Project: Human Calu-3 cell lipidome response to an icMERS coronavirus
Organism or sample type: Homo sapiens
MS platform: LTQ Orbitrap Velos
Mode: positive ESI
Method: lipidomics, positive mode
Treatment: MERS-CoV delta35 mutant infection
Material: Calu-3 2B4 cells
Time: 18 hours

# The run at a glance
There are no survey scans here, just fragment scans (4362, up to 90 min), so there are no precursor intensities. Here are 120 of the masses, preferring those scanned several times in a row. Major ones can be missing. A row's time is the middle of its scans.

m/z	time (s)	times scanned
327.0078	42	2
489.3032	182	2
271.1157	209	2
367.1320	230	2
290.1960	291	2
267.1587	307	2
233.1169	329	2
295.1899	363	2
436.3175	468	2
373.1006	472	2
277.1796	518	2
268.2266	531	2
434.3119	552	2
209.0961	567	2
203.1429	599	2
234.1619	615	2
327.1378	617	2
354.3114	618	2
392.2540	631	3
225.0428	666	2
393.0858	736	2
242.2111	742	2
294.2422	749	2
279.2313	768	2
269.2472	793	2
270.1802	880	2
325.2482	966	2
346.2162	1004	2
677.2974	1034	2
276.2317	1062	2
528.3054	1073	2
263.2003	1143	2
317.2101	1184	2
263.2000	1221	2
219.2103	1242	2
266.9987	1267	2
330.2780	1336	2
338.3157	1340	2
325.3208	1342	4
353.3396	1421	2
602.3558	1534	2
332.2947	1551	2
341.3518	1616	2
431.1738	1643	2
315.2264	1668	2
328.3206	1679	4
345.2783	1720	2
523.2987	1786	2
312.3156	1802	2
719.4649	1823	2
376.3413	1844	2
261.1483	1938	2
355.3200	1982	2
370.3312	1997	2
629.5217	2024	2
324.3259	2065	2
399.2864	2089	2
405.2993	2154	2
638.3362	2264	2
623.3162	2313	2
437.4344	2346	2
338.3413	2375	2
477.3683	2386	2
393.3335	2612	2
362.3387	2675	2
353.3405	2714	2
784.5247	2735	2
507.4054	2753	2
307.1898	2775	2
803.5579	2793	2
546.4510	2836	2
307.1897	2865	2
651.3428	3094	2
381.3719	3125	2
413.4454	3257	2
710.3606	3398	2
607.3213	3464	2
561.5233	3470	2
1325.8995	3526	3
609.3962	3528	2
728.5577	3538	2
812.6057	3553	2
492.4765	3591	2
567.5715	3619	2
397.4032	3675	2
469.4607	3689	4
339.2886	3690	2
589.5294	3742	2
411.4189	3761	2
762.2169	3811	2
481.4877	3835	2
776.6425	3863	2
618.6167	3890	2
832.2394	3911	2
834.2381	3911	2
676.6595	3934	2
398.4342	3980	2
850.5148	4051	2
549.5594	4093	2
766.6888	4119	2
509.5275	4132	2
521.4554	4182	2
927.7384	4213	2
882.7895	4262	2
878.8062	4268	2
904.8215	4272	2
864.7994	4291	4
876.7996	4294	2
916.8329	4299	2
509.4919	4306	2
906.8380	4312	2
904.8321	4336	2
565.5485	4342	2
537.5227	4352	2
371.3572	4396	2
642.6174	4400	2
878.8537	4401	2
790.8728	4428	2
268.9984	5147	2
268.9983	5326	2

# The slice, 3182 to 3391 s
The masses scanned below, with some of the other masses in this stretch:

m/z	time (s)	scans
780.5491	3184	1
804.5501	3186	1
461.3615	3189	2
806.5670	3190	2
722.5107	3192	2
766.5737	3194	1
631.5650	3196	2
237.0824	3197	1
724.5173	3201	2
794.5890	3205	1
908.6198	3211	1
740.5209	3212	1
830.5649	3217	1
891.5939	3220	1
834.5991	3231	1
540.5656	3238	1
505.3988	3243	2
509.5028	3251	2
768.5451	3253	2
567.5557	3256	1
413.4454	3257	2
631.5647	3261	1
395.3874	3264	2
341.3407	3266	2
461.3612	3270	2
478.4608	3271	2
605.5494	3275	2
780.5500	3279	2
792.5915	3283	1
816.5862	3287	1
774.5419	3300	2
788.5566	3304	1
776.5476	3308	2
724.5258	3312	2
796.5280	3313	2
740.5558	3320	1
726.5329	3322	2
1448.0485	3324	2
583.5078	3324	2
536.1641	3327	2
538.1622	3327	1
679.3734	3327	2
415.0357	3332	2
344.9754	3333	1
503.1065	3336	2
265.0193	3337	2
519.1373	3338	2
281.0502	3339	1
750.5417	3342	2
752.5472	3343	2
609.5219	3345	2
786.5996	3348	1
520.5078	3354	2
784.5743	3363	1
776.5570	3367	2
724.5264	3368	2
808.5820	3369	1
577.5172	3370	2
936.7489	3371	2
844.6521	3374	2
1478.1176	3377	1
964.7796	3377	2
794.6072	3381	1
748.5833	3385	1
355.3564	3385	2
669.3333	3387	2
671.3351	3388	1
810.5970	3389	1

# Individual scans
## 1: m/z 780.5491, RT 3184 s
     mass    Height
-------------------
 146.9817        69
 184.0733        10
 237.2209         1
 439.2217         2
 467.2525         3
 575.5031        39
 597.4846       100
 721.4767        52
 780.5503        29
C42H80NNaO8P+; most likely C42H80NO8P as [M+Na]+. No structure assigned. (p = 0.83). Likely class: Glycerophospholipids.
Peak formulas, by exact mass:
- 780.5503 C42H80NNaO8P+ (precursor)
- 721.4767 C39H71NaO8P+ loss of C3H9N
- 575.5031 C37H67O4+
- 146.9817 C2H5NaO4P+

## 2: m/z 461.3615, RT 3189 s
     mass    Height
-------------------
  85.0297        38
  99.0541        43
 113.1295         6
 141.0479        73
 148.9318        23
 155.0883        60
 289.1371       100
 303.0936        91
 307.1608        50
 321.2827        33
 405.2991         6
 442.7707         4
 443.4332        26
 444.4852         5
Composition C29H49O4+; not identified further. This scan alone may not settle the call. Much of the strong signal is not assigned to this ion.

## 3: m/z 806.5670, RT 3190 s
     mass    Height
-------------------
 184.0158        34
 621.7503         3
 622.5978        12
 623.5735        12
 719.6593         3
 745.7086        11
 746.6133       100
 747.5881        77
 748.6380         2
Best ion formula, uncertain: C46H81NO8P+. This scan alone may not settle the call. Much of the strong signal is not assigned to this ion.

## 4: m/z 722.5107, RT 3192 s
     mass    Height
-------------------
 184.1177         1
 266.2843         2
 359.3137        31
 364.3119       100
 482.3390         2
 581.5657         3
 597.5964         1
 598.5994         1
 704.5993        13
Composition C41H73NO7P+; not identified further. (p = 0.98) Likely class: Glycerophospholipids. This scan alone may not settle the call.

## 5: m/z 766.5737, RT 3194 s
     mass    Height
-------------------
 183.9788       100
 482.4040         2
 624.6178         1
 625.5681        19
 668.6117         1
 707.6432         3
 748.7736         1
Best ion formula, uncertain: C44H81NO7P+. (p = 0.86). Likely class: Glycerophospholipids.
Peak formulas, by exact mass:
- 625.5681 C39H78O3P+

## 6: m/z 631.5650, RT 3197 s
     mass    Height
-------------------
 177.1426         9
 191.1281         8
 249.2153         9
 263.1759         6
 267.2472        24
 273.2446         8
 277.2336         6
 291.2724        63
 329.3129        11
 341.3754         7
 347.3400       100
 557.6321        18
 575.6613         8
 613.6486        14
Best ion formula, uncertain: C41H75O4+.

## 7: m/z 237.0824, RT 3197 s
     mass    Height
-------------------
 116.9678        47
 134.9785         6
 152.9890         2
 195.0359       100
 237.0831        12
Reads as inorganic or metal-containing ion. (p = 0.93)

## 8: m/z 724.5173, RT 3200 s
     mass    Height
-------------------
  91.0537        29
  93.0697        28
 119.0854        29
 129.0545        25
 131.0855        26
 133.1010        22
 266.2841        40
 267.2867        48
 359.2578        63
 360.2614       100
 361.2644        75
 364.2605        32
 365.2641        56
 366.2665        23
Best ion formula, uncertain: C41H73NO7P+. (p = 0.85) Likely class: Glycerophospholipids. The selected precursor is its M+2 isotope peak.

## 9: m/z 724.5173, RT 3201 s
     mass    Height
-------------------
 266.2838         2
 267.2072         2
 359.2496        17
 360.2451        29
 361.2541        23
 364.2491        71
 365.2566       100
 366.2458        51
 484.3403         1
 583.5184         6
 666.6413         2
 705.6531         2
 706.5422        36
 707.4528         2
Best ion formula, uncertain: C41H73NO7P+. The selected precursor is its M+2 isotope peak. (p = 0.63)

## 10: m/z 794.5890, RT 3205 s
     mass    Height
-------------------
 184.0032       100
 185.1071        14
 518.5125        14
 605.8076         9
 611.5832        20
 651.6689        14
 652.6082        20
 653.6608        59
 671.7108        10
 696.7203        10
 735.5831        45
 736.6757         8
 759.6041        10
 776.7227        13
Best ion formula, uncertain: C42H85NO10P+.

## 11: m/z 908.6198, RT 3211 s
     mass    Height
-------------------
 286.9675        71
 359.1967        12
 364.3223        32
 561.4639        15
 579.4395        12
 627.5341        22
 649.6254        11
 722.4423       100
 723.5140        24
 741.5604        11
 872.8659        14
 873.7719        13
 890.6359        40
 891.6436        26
Best ion formula, uncertain: C47H91NO13P+. This scan alone may not settle the call.

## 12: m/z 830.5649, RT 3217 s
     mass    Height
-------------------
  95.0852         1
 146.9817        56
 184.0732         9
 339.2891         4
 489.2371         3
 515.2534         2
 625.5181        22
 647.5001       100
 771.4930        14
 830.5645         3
C46H82NNaO8P+; most likely C46H82NO8P as [M+Na]+. No structure assigned. (p = 0.78). Likely class: Glycerophospholipids.
Peak formulas, by exact mass:
- 830.5645 C46H82NNaO8P+ (precursor)
- 771.4930 C43H73NaO8P+ loss of C3H9N
- 339.2891 C21H39O3+
- 146.9817 C2H5NaO4P+

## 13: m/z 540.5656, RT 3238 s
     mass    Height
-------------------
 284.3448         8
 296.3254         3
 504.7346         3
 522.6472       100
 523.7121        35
Reads as inorganic or metal-containing ion. (p = 0.65)

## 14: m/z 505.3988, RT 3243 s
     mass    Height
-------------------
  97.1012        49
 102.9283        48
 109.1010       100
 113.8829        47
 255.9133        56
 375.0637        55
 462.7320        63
Best ion formula, uncertain: C30H53N2O4+.

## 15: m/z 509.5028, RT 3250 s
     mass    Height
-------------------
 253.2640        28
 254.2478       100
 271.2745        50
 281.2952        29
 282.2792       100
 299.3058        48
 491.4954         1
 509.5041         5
[M+H]+ of C32H64N2O2; probably N-[2-(tetradecanoylamino)ethyl]hexadecanamide, CCCCCCCCCCCCCCCC(=O)NCCNC(=O)CCCCCCCCCCCCC or a near isomer. (p = 0.79).
Peak formulas, by exact mass:
- 509.5041 C32H65N2O2+ (precursor)
- 299.3058 C18H39N2O+
- 282.2792 C18H36NO+
- 281.2952 C18H37N2+
- 271.2745 C16H35N2O+
- 254.2478 C16H32NO+
- 253.2640 C16H33N2+

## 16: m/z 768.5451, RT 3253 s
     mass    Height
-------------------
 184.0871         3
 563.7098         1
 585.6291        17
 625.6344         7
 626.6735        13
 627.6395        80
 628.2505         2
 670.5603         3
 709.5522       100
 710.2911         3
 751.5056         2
Best ion formula, uncertain: C43H77NO8P+. The selected precursor is its M+2 isotope peak.

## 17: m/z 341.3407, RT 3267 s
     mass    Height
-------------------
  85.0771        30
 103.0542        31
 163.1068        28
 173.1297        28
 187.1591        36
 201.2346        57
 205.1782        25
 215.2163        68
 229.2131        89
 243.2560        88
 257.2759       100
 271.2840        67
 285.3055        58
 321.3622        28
Composition C22H45O2+; not identified further. This scan alone may not settle the call. Much of the strong signal is not assigned to this ion.

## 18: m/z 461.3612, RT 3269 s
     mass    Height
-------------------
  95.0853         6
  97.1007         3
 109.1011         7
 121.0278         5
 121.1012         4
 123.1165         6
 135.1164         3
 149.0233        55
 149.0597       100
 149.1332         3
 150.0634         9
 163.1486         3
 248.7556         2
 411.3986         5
C29H49O4+; most likely C29H48O4 as [M+H]+. No structure assigned. (p = 0.88). Likely class: Benzene and substituted derivatives. This scan alone may not settle the call.
Possible structures for C29H48O4 [M+H]+ (probability):
- 1-O-decyl 2-O-undecyl benzene-1,2-dicarboxylate, CCCCCCCCCCCOC(=O)c1ccccc1C(=O)OCCCCCCCCCC, p=0.20
- CCCCCCCCCCCCCCOC(=O)c1ccccc1C(=O)OC(C(C)C)C(C)C, p=0.03
- 2-O-heptan-2-yl 1-O-tetradecyl benzene-1,2-dicarboxylate, CCCCCCCCCCCCCCOC(=O)c1ccccc1C(=O)OC(C)CCCCC, p=0.03
- something else, p=0.74
Peak formulas, by exact mass:
- 149.0597 C9H9O2+
- 149.0233 C8H5O3+
- 123.1165 C9H15+
- 121.0278 C7H5O2+
- 109.1011 C8H13+
- 95.0853 C7H11+

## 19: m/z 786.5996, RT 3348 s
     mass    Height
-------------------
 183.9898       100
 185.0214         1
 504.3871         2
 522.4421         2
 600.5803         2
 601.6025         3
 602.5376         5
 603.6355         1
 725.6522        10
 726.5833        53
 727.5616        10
Best ion formula, uncertain: C44H85NO8P+. Much of the strong signal is not assigned to this ion.

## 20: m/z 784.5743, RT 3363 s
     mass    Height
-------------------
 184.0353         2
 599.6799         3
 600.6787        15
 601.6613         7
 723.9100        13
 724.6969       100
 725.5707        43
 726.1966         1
Best ion formula, uncertain: C42H82NNaO8P+. The selected precursor is its M+2 isotope peak.

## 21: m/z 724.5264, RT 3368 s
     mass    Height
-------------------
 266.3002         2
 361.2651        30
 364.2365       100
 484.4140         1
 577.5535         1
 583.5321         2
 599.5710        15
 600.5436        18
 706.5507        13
Best ion formula, uncertain: C41H75NO7P+. (p = 0.78)

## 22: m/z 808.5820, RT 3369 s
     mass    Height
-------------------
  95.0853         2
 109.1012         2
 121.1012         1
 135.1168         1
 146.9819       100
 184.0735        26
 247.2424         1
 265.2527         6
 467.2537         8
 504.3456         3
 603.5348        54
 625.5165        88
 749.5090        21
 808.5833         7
A weak lead: PC 36:2, C44H84NO8P, [M+Na]+. This scan alone may not settle the call. (p = 0.64).
Peak formulas, by exact mass:
- 808.5833 C44H84NNaO8P+ (precursor)
- 749.5090 C41H75NaO8P+ loss of C3H9N
- 603.5348 C39H71O4+
- 467.2537 C23H41NaO6P+
- 265.2527 C18H33O+
- 146.9819 C2H5NaO4P+

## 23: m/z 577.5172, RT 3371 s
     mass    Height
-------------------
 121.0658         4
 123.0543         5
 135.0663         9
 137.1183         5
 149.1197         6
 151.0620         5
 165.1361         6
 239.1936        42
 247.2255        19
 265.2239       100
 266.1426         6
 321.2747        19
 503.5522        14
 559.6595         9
Composition C37H69O4+; not identified further. This scan alone may not settle the call.

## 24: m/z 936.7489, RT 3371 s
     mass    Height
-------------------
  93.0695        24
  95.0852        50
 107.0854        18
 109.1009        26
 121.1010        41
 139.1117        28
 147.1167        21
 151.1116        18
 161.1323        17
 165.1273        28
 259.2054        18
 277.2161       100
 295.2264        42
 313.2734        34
Best ion formula, uncertain: C55H102NO10+.
Peak formulas, by exact mass:
- 313.2734 C19H37O3+
- 295.2264 C18H31O3+
- 277.2161 C18H29O2+
- 259.2054 C18H27O+
- 165.1273 C11H17O+
- 161.1323 C12H17+
- 151.1116 C10H15O+
- 147.1167 C11H15+
- 139.1117 C9H15O+
- 121.1010 C9H13+
- 109.1009 C8H13+
- 107.0854 C8H11+
- 95.0852 C7H11+
- 93.0695 C7H9+

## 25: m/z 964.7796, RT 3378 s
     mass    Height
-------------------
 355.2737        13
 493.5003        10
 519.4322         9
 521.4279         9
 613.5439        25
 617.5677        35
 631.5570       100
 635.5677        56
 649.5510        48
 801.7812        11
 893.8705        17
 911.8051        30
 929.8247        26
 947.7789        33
Best ion formula, uncertain: C57H106NO10+. This scan alone may not settle the call.

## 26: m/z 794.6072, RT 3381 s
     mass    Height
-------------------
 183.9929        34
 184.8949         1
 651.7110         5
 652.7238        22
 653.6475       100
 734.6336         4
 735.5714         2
Best ion formula, uncertain: C46H85NO7P+. This scan alone may not settle the call. (p = 0.53).
Peak formulas, by exact mass:
- 653.6475 C45H83NO+•

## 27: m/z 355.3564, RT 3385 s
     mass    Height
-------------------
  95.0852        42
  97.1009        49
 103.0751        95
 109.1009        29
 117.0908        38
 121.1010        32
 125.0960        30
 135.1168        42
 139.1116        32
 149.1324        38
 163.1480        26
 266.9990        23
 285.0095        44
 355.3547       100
Low-mass fragments fit 149.1324 C11H17+, 139.1116 C9H15O+, 135.1168 C10H15+, 125.0960 C8H13O+, 121.1010 C9H13+, 117.0908 C6H13O2+, 109.1009 C8H13+, 103.0751 C5H11O2+, 97.1009 C7H13+, 95.0852 C7H11+.

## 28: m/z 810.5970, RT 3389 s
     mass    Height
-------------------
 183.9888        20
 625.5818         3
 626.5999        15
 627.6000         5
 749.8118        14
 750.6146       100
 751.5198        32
Probably PC 38:4, C46H84NO8P, as [M+H]+. (p = 0.82)

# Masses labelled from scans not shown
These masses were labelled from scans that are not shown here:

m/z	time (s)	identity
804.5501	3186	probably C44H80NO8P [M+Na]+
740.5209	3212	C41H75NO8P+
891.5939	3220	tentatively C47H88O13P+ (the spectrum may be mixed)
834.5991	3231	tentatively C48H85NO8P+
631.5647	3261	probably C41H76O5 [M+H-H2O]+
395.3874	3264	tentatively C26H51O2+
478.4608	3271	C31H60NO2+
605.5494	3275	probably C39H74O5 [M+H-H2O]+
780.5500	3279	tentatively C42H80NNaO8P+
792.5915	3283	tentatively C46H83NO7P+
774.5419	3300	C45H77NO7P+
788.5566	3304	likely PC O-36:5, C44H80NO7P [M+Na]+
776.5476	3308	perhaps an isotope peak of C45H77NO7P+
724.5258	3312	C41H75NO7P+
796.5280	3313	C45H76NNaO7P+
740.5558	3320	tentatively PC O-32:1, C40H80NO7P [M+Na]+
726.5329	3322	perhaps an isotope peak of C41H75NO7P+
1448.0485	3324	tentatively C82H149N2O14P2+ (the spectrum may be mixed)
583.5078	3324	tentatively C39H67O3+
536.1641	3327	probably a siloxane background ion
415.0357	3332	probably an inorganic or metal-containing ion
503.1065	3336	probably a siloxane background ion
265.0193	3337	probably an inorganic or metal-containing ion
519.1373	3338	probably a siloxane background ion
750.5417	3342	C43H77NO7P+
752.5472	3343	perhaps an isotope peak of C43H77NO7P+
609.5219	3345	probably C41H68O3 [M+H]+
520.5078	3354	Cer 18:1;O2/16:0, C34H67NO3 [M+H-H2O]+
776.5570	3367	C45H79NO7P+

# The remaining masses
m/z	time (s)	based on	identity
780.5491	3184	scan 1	probably C42H80NO8P [M+Na]+
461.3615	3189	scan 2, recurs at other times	probably C29H49O4+ (the spectrum may be mixed) (perhaps background, or a peak's tail)
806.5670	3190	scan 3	tentatively C46H81NO8P+ (the spectrum may be mixed)
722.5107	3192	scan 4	probably C41H73NO7P+
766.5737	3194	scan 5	tentatively C44H81NO7P+
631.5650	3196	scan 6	tentatively C41H75O4+
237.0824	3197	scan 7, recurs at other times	probably an inorganic or metal-containing ion (perhaps background, or a peak's tail)
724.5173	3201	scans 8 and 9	perhaps an isotope peak of C41H73NO7P+
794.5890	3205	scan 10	tentatively C42H85NO10P+
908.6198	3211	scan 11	tentatively C47H91NO13P+
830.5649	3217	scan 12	probably C46H82NO8P [M+Na]+
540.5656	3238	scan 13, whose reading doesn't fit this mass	not assigned
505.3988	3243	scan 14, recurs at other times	tentatively C30H53N2O4+ (perhaps background, or a peak's tail)
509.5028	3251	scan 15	likely N-[2-(tetradecanoylamino)ethyl]hexadecanamide or an isomer, C32H64N2O2 [M+H]+, usually a lab contaminant
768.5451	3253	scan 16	perhaps an isotope peak of C43H77NO8P+
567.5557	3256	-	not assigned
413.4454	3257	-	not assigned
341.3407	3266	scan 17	probably C22H45O2+ (the spectrum may be mixed)
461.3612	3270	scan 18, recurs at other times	probably C29H48O4 [M+H]+ (perhaps background, or a peak's tail)
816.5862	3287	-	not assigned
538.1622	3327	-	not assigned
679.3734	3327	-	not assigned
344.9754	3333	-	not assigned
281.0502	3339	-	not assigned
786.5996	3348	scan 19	tentatively C44H85NO8P+ (the spectrum may be mixed)
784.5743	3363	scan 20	perhaps an isotope peak of C42H82NNaO8P+
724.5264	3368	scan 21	tentatively C41H75NO7P+
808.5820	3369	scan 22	tentatively PC 36:2, C44H84NO8P [M+Na]+
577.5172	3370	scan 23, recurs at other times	probably C37H69O4+ (perhaps background, or a peak's tail)
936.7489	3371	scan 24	tentatively C55H102NO10+
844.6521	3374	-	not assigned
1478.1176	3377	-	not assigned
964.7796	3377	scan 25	tentatively C57H106NO10+
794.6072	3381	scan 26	tentatively C46H85NO7P+
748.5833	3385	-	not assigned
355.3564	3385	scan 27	not assigned
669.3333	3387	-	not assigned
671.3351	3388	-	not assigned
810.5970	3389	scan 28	likely PC 38:4, C46H84NO8P [M+H]+